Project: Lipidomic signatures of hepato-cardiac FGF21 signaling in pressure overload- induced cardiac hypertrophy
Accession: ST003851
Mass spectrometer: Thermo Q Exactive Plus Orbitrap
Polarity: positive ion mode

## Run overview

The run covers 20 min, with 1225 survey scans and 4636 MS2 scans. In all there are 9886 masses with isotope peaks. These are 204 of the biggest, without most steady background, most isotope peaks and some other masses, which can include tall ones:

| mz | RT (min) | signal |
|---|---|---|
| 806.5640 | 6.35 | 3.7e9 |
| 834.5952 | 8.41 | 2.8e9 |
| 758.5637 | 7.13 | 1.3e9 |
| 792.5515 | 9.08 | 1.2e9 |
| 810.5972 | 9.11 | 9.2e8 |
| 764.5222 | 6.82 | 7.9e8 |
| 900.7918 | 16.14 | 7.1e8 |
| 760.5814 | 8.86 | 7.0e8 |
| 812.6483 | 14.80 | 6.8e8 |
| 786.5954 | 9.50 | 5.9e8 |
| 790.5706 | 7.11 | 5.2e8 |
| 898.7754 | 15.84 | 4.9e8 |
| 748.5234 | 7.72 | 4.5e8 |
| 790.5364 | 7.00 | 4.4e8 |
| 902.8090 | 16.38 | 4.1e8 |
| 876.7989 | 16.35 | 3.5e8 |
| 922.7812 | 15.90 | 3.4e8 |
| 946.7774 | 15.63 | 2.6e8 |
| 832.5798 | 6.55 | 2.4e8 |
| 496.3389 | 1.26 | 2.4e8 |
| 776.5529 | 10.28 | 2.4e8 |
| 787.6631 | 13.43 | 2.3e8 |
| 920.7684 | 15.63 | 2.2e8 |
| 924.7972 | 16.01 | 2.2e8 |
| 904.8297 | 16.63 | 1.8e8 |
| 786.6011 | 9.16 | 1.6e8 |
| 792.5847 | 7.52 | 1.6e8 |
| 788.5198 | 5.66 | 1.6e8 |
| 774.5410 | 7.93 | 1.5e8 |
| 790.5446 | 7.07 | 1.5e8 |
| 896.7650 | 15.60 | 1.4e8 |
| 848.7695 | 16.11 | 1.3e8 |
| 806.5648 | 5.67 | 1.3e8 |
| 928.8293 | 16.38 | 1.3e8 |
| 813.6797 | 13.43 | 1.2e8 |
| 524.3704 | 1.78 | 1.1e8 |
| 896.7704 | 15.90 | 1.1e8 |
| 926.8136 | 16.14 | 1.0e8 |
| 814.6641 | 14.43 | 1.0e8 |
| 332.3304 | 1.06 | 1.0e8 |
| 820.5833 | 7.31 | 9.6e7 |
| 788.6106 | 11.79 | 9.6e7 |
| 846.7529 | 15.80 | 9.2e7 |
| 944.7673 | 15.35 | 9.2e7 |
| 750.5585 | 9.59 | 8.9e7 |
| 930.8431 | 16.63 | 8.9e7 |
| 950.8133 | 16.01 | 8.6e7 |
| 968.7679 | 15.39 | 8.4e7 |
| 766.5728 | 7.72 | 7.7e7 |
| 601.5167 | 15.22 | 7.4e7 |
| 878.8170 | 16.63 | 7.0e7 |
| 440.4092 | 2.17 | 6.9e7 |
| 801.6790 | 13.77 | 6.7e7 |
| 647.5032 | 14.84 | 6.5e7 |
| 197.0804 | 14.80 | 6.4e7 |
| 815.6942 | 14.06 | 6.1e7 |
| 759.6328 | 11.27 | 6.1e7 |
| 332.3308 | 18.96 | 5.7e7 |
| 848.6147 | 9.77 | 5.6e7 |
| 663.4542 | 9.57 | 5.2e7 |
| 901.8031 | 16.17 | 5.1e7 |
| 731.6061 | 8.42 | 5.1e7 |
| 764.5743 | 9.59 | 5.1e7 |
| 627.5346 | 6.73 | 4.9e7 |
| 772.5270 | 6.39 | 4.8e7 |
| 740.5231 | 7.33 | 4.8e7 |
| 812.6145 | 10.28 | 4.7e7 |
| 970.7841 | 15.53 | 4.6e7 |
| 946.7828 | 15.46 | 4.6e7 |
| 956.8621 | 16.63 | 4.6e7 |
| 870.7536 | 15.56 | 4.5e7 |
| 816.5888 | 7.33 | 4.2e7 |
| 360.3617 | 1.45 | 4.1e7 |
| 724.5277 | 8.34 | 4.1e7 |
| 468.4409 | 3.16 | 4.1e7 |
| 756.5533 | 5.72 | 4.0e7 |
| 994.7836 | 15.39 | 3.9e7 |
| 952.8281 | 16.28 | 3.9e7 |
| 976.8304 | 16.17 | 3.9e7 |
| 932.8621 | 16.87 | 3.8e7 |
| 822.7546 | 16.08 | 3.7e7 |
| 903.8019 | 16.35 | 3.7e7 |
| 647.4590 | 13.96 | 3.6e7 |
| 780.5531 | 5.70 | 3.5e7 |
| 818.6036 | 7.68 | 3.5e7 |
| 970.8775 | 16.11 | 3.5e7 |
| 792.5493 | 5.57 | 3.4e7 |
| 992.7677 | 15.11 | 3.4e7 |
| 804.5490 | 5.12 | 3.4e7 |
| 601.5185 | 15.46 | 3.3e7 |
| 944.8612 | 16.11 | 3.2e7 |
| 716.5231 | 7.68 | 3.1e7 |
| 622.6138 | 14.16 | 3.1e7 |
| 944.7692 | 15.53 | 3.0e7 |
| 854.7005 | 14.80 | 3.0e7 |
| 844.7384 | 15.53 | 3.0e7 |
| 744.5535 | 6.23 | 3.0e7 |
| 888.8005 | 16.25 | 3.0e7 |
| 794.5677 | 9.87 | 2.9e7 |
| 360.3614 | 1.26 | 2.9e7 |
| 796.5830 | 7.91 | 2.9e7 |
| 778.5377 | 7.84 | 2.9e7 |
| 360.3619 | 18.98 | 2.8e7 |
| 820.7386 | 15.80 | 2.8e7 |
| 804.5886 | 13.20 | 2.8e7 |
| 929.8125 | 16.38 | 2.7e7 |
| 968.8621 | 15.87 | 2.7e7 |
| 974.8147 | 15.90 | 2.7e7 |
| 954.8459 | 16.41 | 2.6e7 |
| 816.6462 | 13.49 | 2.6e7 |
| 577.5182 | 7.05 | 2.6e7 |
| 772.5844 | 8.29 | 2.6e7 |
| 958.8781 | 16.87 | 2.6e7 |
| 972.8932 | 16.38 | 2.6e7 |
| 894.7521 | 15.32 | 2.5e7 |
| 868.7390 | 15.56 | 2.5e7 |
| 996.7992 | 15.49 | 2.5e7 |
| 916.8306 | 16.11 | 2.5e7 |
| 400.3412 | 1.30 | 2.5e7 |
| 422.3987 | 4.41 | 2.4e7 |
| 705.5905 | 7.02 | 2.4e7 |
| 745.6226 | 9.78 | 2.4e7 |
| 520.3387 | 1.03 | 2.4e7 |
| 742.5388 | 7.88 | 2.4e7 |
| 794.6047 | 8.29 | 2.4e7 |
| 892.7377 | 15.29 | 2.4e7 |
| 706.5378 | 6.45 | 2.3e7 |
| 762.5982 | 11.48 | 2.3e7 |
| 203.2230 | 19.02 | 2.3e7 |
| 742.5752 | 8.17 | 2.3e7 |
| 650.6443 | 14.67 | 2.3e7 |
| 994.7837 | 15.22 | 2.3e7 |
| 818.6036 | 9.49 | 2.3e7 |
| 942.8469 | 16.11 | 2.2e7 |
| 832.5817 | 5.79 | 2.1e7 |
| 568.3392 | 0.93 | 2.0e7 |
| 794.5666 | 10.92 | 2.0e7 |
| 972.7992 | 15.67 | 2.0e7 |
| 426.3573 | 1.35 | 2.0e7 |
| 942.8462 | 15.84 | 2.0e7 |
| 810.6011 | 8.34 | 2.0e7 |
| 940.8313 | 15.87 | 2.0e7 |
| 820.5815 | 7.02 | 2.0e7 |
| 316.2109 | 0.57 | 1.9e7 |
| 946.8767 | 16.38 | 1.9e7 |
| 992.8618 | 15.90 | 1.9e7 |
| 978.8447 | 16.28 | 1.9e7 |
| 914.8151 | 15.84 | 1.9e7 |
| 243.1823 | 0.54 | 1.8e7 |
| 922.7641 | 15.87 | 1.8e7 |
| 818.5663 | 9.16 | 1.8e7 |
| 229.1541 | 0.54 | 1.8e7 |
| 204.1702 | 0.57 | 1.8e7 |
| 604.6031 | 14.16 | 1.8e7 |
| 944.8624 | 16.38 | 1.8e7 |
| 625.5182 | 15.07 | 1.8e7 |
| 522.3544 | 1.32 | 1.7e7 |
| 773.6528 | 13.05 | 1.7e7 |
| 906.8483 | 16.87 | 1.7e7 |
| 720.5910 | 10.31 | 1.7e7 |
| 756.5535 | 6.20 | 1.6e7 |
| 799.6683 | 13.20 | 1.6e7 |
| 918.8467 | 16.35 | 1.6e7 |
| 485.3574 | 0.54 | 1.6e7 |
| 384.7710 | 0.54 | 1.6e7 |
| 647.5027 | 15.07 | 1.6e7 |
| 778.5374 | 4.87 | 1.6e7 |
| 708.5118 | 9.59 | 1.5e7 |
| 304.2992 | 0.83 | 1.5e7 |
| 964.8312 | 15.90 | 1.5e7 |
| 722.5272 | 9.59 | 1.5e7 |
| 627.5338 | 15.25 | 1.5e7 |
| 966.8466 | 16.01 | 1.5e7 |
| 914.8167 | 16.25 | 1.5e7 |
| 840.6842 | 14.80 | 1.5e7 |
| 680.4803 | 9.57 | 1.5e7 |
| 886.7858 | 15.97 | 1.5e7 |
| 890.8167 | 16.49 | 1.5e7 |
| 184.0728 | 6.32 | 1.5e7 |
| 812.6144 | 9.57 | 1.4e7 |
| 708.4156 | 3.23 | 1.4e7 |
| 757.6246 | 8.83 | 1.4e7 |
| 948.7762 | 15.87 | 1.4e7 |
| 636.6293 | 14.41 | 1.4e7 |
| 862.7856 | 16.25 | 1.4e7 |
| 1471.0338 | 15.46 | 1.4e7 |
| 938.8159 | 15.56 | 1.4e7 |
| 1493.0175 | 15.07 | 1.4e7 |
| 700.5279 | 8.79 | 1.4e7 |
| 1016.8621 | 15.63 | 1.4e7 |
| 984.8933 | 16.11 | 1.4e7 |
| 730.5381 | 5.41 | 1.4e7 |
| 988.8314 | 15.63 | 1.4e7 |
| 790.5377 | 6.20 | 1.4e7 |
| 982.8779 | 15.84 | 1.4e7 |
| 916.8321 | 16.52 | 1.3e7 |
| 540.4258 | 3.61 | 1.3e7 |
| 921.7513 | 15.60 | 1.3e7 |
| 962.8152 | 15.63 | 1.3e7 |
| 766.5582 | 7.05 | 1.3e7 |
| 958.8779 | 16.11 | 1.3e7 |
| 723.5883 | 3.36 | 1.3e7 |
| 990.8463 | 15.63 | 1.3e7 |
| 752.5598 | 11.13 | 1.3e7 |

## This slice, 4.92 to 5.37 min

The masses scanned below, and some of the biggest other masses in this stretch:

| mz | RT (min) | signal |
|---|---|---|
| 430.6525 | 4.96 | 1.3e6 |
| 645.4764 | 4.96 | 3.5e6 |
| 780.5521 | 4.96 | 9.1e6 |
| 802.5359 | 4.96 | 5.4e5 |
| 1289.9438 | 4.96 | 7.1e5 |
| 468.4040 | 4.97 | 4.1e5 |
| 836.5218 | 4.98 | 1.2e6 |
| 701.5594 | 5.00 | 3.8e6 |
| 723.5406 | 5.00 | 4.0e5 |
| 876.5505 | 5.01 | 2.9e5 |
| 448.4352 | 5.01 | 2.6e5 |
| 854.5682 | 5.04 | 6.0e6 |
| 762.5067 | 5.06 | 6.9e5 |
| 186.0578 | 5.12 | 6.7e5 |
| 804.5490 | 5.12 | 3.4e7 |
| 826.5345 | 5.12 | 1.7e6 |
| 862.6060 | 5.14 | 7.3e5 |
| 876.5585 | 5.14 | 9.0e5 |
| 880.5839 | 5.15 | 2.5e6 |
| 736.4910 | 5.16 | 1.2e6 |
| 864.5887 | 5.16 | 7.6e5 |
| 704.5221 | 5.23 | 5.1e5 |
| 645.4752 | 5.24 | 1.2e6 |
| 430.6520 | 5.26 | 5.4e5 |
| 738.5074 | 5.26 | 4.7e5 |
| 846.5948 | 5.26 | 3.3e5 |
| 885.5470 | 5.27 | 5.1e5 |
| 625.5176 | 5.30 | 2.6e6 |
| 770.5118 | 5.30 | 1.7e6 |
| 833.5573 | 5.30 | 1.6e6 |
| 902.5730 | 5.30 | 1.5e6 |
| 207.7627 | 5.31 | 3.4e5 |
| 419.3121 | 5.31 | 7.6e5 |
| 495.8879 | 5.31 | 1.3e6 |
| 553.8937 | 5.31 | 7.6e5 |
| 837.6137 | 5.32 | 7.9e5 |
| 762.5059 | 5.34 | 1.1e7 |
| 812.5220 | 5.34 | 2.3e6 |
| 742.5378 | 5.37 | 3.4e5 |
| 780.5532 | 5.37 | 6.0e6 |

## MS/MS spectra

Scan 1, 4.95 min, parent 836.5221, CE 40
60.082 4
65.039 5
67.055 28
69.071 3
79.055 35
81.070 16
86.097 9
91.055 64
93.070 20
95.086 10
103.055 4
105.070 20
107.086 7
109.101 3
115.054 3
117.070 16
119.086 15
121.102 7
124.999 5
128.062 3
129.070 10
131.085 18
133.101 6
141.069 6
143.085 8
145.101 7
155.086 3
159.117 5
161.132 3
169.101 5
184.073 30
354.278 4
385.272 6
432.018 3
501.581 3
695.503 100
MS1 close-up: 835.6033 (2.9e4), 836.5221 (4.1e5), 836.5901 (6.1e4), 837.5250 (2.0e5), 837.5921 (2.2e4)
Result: Ion formula C49H75NO8P+; adduct and structure open. This scan alone may not settle the call.
Annotated peaks:
- m/z 65.039 C5H5+
- m/z 67.055 C5H7+
- m/z 79.055 C6H7+
- m/z 81.070 C6H9+
- m/z 86.097 C5H12N+
- m/z 91.055 C7H7+
- m/z 93.070 C7H9+
- m/z 95.086 C7H11+
- m/z 103.055 C8H7+
- m/z 105.070 C8H9+
- m/z 107.086 C8H11+
- m/z 117.070 C9H9+
- m/z 119.086 C9H11+
- m/z 121.102 C9H13+
- m/z 124.999 C2H6O4P+
- m/z 129.070 C10H9+
- m/z 131.085 C10H11+
- m/z 133.101 C10H13+
- m/z 143.085 C11H11+
- m/z 145.101 C11H13+
- m/z 159.117 C12H15+
- m/z 169.101 C13H13+
- m/z 184.073 C5H15NO4P+
- m/z 385.272 C18H42O6P+

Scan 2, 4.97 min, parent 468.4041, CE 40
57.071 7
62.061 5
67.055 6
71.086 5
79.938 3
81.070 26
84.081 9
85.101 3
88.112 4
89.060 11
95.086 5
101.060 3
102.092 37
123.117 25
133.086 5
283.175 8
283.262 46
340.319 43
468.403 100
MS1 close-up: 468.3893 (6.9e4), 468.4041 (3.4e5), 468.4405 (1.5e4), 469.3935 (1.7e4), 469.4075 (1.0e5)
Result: By mass alone: 123.117 C9H15+, 95.086 C7H11+, 89.060 C4H9O2+, 88.112 C5H14N+, 85.101 C6H13+, 84.081 C5H10N+, 81.070 C6H9+, 71.086 C5H11+, 67.055 C5H7+, 62.061 C2H8NO+, 57.071 C4H9+. Often a marker: 89.060 (polyethylene glycol unit), 84.081 (lysine or pipecolate immonium); isomers are possible.

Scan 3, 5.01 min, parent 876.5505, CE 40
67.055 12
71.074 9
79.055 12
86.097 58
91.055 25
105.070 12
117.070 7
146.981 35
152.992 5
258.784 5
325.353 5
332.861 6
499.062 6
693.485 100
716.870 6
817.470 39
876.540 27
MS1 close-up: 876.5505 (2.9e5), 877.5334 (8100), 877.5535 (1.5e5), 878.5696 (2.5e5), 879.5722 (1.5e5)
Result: Likely the lipid PC 42:10 (C50H80NO8P, [M+Na]+).
Annotated peaks:
- m/z 67.055 C5H7+
- m/z 79.055 C6H7+
- m/z 86.097 C5H12N+
- m/z 91.055 C7H7+
- m/z 105.070 C8H9+
- m/z 117.070 C9H9+
- m/z 146.981 C2H5NaO4P+
- m/z 152.992 CH7NaO5P+

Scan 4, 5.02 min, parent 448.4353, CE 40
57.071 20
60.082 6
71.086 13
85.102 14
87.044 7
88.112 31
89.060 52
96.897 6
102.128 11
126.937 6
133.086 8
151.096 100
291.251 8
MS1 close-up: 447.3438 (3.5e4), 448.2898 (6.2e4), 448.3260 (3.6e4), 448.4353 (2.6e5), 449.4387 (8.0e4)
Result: Best ion formula, uncertain: C26H58NO4+. Class: Organooxygen compounds.
Annotated peaks:
- m/z 57.071 C4H9+
- m/z 71.086 C5H11+
- m/z 85.102 C6H13+
- m/z 87.044 C4H7O2+
- m/z 151.096 C6H15O4+

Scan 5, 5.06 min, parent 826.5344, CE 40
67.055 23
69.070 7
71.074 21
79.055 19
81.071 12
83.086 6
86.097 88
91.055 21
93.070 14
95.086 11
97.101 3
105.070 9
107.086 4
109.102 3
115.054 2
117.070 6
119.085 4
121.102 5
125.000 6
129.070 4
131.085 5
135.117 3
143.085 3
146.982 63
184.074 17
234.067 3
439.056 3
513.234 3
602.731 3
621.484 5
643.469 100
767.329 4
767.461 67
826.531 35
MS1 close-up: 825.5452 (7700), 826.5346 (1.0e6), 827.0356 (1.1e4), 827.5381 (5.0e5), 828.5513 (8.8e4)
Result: C46H78NNaO8P+; most likely C46H78NO8P as [M+Na]+. No structure assigned. Class: Glycerophospholipids.
Annotated peaks:
- m/z 67.055 C5H7+
- m/z 69.070 C5H9+
- m/z 79.055 C6H7+
- m/z 81.071 C6H9+
- m/z 83.086 C6H11+
- m/z 86.097 C5H12N+
- m/z 91.055 C7H7+
- m/z 93.070 C7H9+
- m/z 95.086 C7H11+
- m/z 105.070 C8H9+
- m/z 117.070 C9H9+
- m/z 119.085 C9H11+
- m/z 121.102 C9H13+
- m/z 131.085 C10H11+
- m/z 146.982 C2H5NaO4P+
- m/z 767.461 C43H69NaO8P+ (loss of C3H9N)
- m/z 826.531 C46H78NNaO8P+ precursor

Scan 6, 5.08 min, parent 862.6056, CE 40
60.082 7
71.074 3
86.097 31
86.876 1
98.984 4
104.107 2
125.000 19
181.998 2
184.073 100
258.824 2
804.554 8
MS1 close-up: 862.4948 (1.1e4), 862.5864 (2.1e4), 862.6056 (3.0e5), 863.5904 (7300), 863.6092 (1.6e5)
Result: By mass alone: 86.097 C5H12N+, 60.082 C3H10N+.

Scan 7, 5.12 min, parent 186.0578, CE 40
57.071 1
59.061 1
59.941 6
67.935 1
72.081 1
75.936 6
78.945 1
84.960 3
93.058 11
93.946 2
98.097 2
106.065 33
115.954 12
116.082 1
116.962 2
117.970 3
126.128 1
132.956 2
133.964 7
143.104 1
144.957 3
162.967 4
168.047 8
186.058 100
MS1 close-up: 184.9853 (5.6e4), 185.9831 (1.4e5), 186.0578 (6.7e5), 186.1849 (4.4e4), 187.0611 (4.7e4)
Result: Best ion formula, uncertain: C8H12NO2S+. This spectrum alone may not be enough to confirm it.
Annotated peaks:
- m/z 93.058 C6H7N+•
- m/z 98.097 C6H12N+ (loss of C2O2S)
- m/z 106.065 C7H8N+ (loss of CH4O2S)
- m/z 168.047 C8H10NOS+ (loss of H2O)
- m/z 186.058 C8H12NO2S+ precursor

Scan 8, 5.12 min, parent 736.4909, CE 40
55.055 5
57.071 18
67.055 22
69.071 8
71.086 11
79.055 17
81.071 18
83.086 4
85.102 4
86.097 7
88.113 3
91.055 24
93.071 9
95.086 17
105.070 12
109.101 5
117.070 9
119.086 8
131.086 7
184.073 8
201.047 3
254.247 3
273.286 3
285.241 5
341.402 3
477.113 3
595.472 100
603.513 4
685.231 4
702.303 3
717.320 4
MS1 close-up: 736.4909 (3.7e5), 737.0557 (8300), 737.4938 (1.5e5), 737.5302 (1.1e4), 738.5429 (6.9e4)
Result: Ion formula C41H71NO8P+; adduct and structure open. Class: Glycerophospholipids.
Annotated peaks:
- m/z 55.055 C4H7+
- m/z 57.071 C4H9+
- m/z 67.055 C5H7+
- m/z 69.071 C5H9+
- m/z 71.086 C5H11+
- m/z 79.055 C6H7+
- m/z 81.071 C6H9+
- m/z 83.086 C6H11+
- m/z 86.097 C5H12N+
- m/z 91.055 C7H7+
- m/z 93.071 C7H9+
- m/z 95.086 C7H11+
- m/z 105.070 C8H9+
- m/z 109.101 C8H13+
- m/z 117.070 C9H9+
- m/z 119.086 C9H11+
- m/z 131.086 C10H11+
- m/z 184.073 C5H15NO4P+

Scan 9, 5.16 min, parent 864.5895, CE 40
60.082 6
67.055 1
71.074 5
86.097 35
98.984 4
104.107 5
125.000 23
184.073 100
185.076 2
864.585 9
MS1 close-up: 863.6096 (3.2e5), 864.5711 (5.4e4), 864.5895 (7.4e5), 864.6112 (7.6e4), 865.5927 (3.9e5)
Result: By mass alone: 104.107 C5H14NO+, 86.097 C5H12N+, 60.082 C3H10N+.

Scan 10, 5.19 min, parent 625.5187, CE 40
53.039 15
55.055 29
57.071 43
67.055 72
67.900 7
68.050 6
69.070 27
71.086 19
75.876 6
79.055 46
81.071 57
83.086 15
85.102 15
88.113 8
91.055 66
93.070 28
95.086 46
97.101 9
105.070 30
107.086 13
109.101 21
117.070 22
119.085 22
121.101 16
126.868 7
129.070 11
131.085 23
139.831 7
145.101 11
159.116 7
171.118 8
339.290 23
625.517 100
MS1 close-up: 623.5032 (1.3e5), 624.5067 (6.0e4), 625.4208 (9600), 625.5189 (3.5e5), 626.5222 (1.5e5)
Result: C41H69O4+; most likely C41H70O5 as [M+H-H2O]+. No structure assigned. Class: Glycerolipids.
Annotated peaks:
- m/z 53.039 C4H5+
- m/z 55.055 C4H7+
- m/z 57.071 C4H9+
- m/z 67.055 C5H7+
- m/z 69.070 C5H9+
- m/z 71.086 C5H11+
- m/z 79.055 C6H7+
- m/z 81.071 C6H9+
- m/z 83.086 C6H11+
- m/z 85.102 C6H13+
- m/z 91.055 C7H7+
- m/z 93.070 C7H9+
- m/z 95.086 C7H11+
- m/z 97.101 C7H13+
- m/z 105.070 C8H9+
- m/z 107.086 C8H11+
- m/z 109.101 C8H13+
- m/z 117.070 C9H9+
- m/z 119.085 C9H11+
- m/z 121.101 C9H13+
- m/z 129.070 C10H9+
- m/z 131.085 C10H11+
- m/z 145.101 C11H13+
- m/z 159.116 C12H15+
- m/z 171.118 C13H15+
- m/z 339.290 C21H39O3+
- m/z 625.517 C41H69O4+ precursor

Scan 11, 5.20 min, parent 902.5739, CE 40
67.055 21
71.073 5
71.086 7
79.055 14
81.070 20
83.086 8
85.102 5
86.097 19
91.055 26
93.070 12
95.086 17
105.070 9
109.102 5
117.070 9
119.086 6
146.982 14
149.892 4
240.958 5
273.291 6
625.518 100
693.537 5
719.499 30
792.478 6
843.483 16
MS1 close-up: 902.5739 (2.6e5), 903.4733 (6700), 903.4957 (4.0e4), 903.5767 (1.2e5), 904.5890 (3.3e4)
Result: Ion formula C47H85NO13P+; adduct and structure open. This scan alone may not settle the call.
Annotated peaks:
- m/z 67.055 C5H7+
- m/z 71.086 C5H11+
- m/z 79.055 C6H7+
- m/z 81.070 C6H9+
- m/z 83.086 C6H11+
- m/z 85.102 C6H13+
- m/z 91.055 C7H7+
- m/z 93.070 C7H9+
- m/z 95.086 C7H11+
- m/z 105.070 C8H9+
- m/z 109.102 C8H13+
- m/z 117.070 C9H9+
- m/z 119.086 C9H11+
- m/z 693.537 C45H74O3P+

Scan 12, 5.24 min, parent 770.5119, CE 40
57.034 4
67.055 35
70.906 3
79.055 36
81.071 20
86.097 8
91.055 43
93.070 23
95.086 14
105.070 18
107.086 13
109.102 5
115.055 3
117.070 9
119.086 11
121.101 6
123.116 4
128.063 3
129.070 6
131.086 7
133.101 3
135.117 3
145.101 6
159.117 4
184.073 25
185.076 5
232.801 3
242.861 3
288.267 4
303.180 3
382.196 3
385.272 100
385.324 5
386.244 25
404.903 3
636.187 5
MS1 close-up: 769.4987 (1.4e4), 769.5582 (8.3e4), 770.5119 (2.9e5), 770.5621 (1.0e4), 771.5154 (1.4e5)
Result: Best ion formula, uncertain: C45H73NO7P+. Class: Glycerophospholipids.
Annotated peaks:
- m/z 57.034 C3H5O+
- m/z 67.055 C5H7+
- m/z 79.055 C6H7+
- m/z 81.071 C6H9+
- m/z 86.097 C5H12N+
- m/z 91.055 C7H7+
- m/z 93.070 C7H9+
- m/z 95.086 C7H11+
- m/z 105.070 C8H9+
- m/z 107.086 C8H11+
- m/z 109.102 C8H13+
- m/z 117.070 C9H9+
- m/z 119.086 C9H11+
- m/z 121.101 C9H13+
- m/z 129.070 C10H9+
- m/z 131.086 C10H11+
- m/z 145.101 C11H13+
- m/z 159.117 C12H15+
- m/z 184.073 C5H15NO4P+

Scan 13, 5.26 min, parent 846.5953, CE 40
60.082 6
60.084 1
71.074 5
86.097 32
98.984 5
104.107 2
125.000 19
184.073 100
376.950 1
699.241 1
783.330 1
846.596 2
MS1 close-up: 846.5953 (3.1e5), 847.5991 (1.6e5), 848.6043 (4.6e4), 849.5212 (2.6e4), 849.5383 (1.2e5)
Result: Best ion formula, uncertain: C49H85NO8P+. Class: Glycerophospholipids.
Annotated peaks:
- m/z 60.082 C3H10N+
- m/z 86.097 C5H12N+
- m/z 98.984 H4O4P+
- m/z 125.000 C2H6O4P+
- m/z 184.073 C5H15NO4P+
- m/z 846.596 C49H85NO8P+ precursor

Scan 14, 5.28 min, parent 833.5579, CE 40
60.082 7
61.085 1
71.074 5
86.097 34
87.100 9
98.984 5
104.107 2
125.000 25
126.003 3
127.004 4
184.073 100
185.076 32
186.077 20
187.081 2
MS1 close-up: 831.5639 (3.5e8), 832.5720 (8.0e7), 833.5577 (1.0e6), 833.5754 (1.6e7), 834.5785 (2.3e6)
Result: By mass alone: 86.097 C5H12N+, 60.082 C3H10N+. The spectrum may be mixed.

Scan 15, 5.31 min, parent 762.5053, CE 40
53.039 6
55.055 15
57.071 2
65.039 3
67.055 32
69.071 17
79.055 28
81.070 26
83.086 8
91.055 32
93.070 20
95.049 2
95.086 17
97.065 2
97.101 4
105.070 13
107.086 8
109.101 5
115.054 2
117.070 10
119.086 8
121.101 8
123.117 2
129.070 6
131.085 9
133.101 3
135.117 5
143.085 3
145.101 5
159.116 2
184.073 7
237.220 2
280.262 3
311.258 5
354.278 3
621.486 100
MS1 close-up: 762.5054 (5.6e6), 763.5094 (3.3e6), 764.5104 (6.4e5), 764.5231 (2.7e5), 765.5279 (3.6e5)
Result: Ion formula C43H73NO8P+; adduct and structure open. Class: Glycerophospholipids.
Annotated peaks:
- m/z 53.039 C4H5+
- m/z 55.055 C4H7+
- m/z 67.055 C5H7+
- m/z 69.071 C5H9+
- m/z 79.055 C6H7+
- m/z 81.070 C6H9+
- m/z 83.086 C6H11+
- m/z 91.055 C7H7+
- m/z 93.070 C7H9+
- m/z 95.086 C7H11+
- m/z 97.101 C7H13+
- m/z 105.070 C8H9+
- m/z 107.086 C8H11+
- m/z 109.101 C8H13+
- m/z 117.070 C9H9+
- m/z 119.086 C9H11+
- m/z 121.101 C9H13+
- m/z 129.070 C10H9+
- m/z 131.085 C10H11+
- m/z 135.117 C10H15+
- m/z 145.101 C11H13+
- m/z 184.073 C5H15NO4P+
- m/z 311.258 C19H35O3+

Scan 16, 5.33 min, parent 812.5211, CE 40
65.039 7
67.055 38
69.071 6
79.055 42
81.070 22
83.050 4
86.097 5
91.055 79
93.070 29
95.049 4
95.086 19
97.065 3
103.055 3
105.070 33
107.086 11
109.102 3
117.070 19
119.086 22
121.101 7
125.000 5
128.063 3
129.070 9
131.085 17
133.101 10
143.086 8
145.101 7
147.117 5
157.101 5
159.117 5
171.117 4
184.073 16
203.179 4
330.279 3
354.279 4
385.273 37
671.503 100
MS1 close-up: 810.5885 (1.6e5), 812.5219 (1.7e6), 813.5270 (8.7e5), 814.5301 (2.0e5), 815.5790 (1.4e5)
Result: Ion formula C47H75NO8P+; adduct and structure open. Class: Glycerophospholipids.
Annotated peaks:
- m/z 65.039 C5H5+
- m/z 67.055 C5H7+
- m/z 69.071 C5H9+
- m/z 79.055 C6H7+
- m/z 81.070 C6H9+
- m/z 86.097 C5H12N+
- m/z 91.055 C7H7+
- m/z 93.070 C7H9+
- m/z 95.086 C7H11+
- m/z 105.070 C8H9+
- m/z 107.086 C8H11+
- m/z 117.070 C9H9+
- m/z 119.086 C9H11+
- m/z 121.101 C9H13+
- m/z 125.000 C2H6O4P+
- m/z 129.070 C10H9+
- m/z 131.085 C10H11+
- m/z 133.101 C10H13+
- m/z 143.086 C11H11+
- m/z 145.101 C11H13+
- m/z 147.117 C11H15+
- m/z 157.101 C12H13+
- m/z 159.117 C12H15+
- m/z 171.117 C13H15+
- m/z 184.073 C5H15NO4P+
- m/z 203.179 C15H23+

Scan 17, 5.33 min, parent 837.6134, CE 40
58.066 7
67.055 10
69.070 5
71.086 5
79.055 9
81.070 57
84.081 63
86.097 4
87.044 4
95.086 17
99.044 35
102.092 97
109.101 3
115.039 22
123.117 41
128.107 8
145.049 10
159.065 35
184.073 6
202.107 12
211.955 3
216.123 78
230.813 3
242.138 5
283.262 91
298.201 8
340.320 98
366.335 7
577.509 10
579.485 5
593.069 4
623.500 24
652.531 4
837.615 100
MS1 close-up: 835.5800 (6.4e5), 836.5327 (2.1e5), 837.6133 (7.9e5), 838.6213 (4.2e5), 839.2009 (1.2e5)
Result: By mass alone: 123.117 C9H15+, 115.039 C5H7O3+, 95.086 C7H11+, 84.081 C5H10N+, 81.070 C6H9+, 79.055 C6H7+, 67.055 C5H7+, 58.066 C3H8N+. Often a marker: 84.081 (lysine or pipecolate immonium); isomers are possible.

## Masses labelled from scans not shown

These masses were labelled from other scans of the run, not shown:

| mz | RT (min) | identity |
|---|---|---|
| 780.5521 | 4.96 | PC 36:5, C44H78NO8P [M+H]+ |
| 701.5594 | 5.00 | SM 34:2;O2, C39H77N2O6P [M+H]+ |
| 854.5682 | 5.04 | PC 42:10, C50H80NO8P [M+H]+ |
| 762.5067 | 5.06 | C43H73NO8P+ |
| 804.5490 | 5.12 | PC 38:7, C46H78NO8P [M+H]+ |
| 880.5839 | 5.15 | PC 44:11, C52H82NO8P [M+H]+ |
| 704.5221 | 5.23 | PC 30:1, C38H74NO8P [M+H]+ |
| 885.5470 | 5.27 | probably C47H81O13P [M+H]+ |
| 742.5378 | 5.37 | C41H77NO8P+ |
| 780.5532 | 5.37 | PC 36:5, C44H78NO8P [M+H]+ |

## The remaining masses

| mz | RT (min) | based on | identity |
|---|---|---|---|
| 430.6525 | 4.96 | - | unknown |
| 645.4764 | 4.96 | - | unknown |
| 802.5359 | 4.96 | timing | probably [M+Na]+ of the molecule that gives 780.5521 (PC 36:5) |
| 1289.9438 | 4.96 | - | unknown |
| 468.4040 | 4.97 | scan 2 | unknown |
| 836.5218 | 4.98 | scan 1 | probably C49H75NO8P+ |
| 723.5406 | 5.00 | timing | probably [M+Na]+ of the molecule that gives 701.5594 (SM 34:2;O2) |
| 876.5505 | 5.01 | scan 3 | likely PC 42:10, C50H80NO8P [M+Na]+ |
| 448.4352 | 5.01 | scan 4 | tentatively C26H58NO4+ |
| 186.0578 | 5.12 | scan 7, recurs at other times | tentatively C8H12NO2S+ (perhaps background, or a peak's tail) |
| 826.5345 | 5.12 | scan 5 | probably C46H78NO8P [M+Na]+ |
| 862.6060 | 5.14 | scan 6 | unknown |
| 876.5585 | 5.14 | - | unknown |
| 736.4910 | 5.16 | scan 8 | C41H71NO8P+ |
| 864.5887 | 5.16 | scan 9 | unknown |
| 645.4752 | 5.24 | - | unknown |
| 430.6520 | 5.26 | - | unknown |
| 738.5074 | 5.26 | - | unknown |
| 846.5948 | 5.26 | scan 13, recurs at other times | tentatively C49H85NO8P+ (perhaps background, or a peak's tail) |
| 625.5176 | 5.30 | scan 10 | probably C41H70O5 [M+H-H2O]+ |
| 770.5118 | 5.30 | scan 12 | tentatively C45H73NO7P+ |
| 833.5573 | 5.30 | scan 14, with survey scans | probably an isotope peak of 830.5627 |
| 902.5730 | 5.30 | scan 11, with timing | probably [M+NH4]+ of the molecule that gives 885.5470 (C47H81O13P) |
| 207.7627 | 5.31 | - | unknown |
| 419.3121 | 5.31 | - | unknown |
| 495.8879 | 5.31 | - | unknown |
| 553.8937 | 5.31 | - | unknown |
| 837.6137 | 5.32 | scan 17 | unknown |
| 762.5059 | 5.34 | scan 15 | C43H73NO8P+ |
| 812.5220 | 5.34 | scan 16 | C47H75NO8P+ |

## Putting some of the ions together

- At 4.96 min, 2 masses probably come from one molecule, PC 36:5 (C44H78NO8P): 780.5521 [M+H]+ and 802.5359 [M+Na]+.
- At 5.00 min, 2 masses probably come from one molecule, SM 34:2;O2 (C39H77N2O6P): 701.5594 [M+H]+ and 723.5406 [M+Na]+.
- At 5.27 min, 2 masses probably come from one molecule, C47H81O13P: 885.5470 [M+H]+ and 902.5730 [M+NH4]+.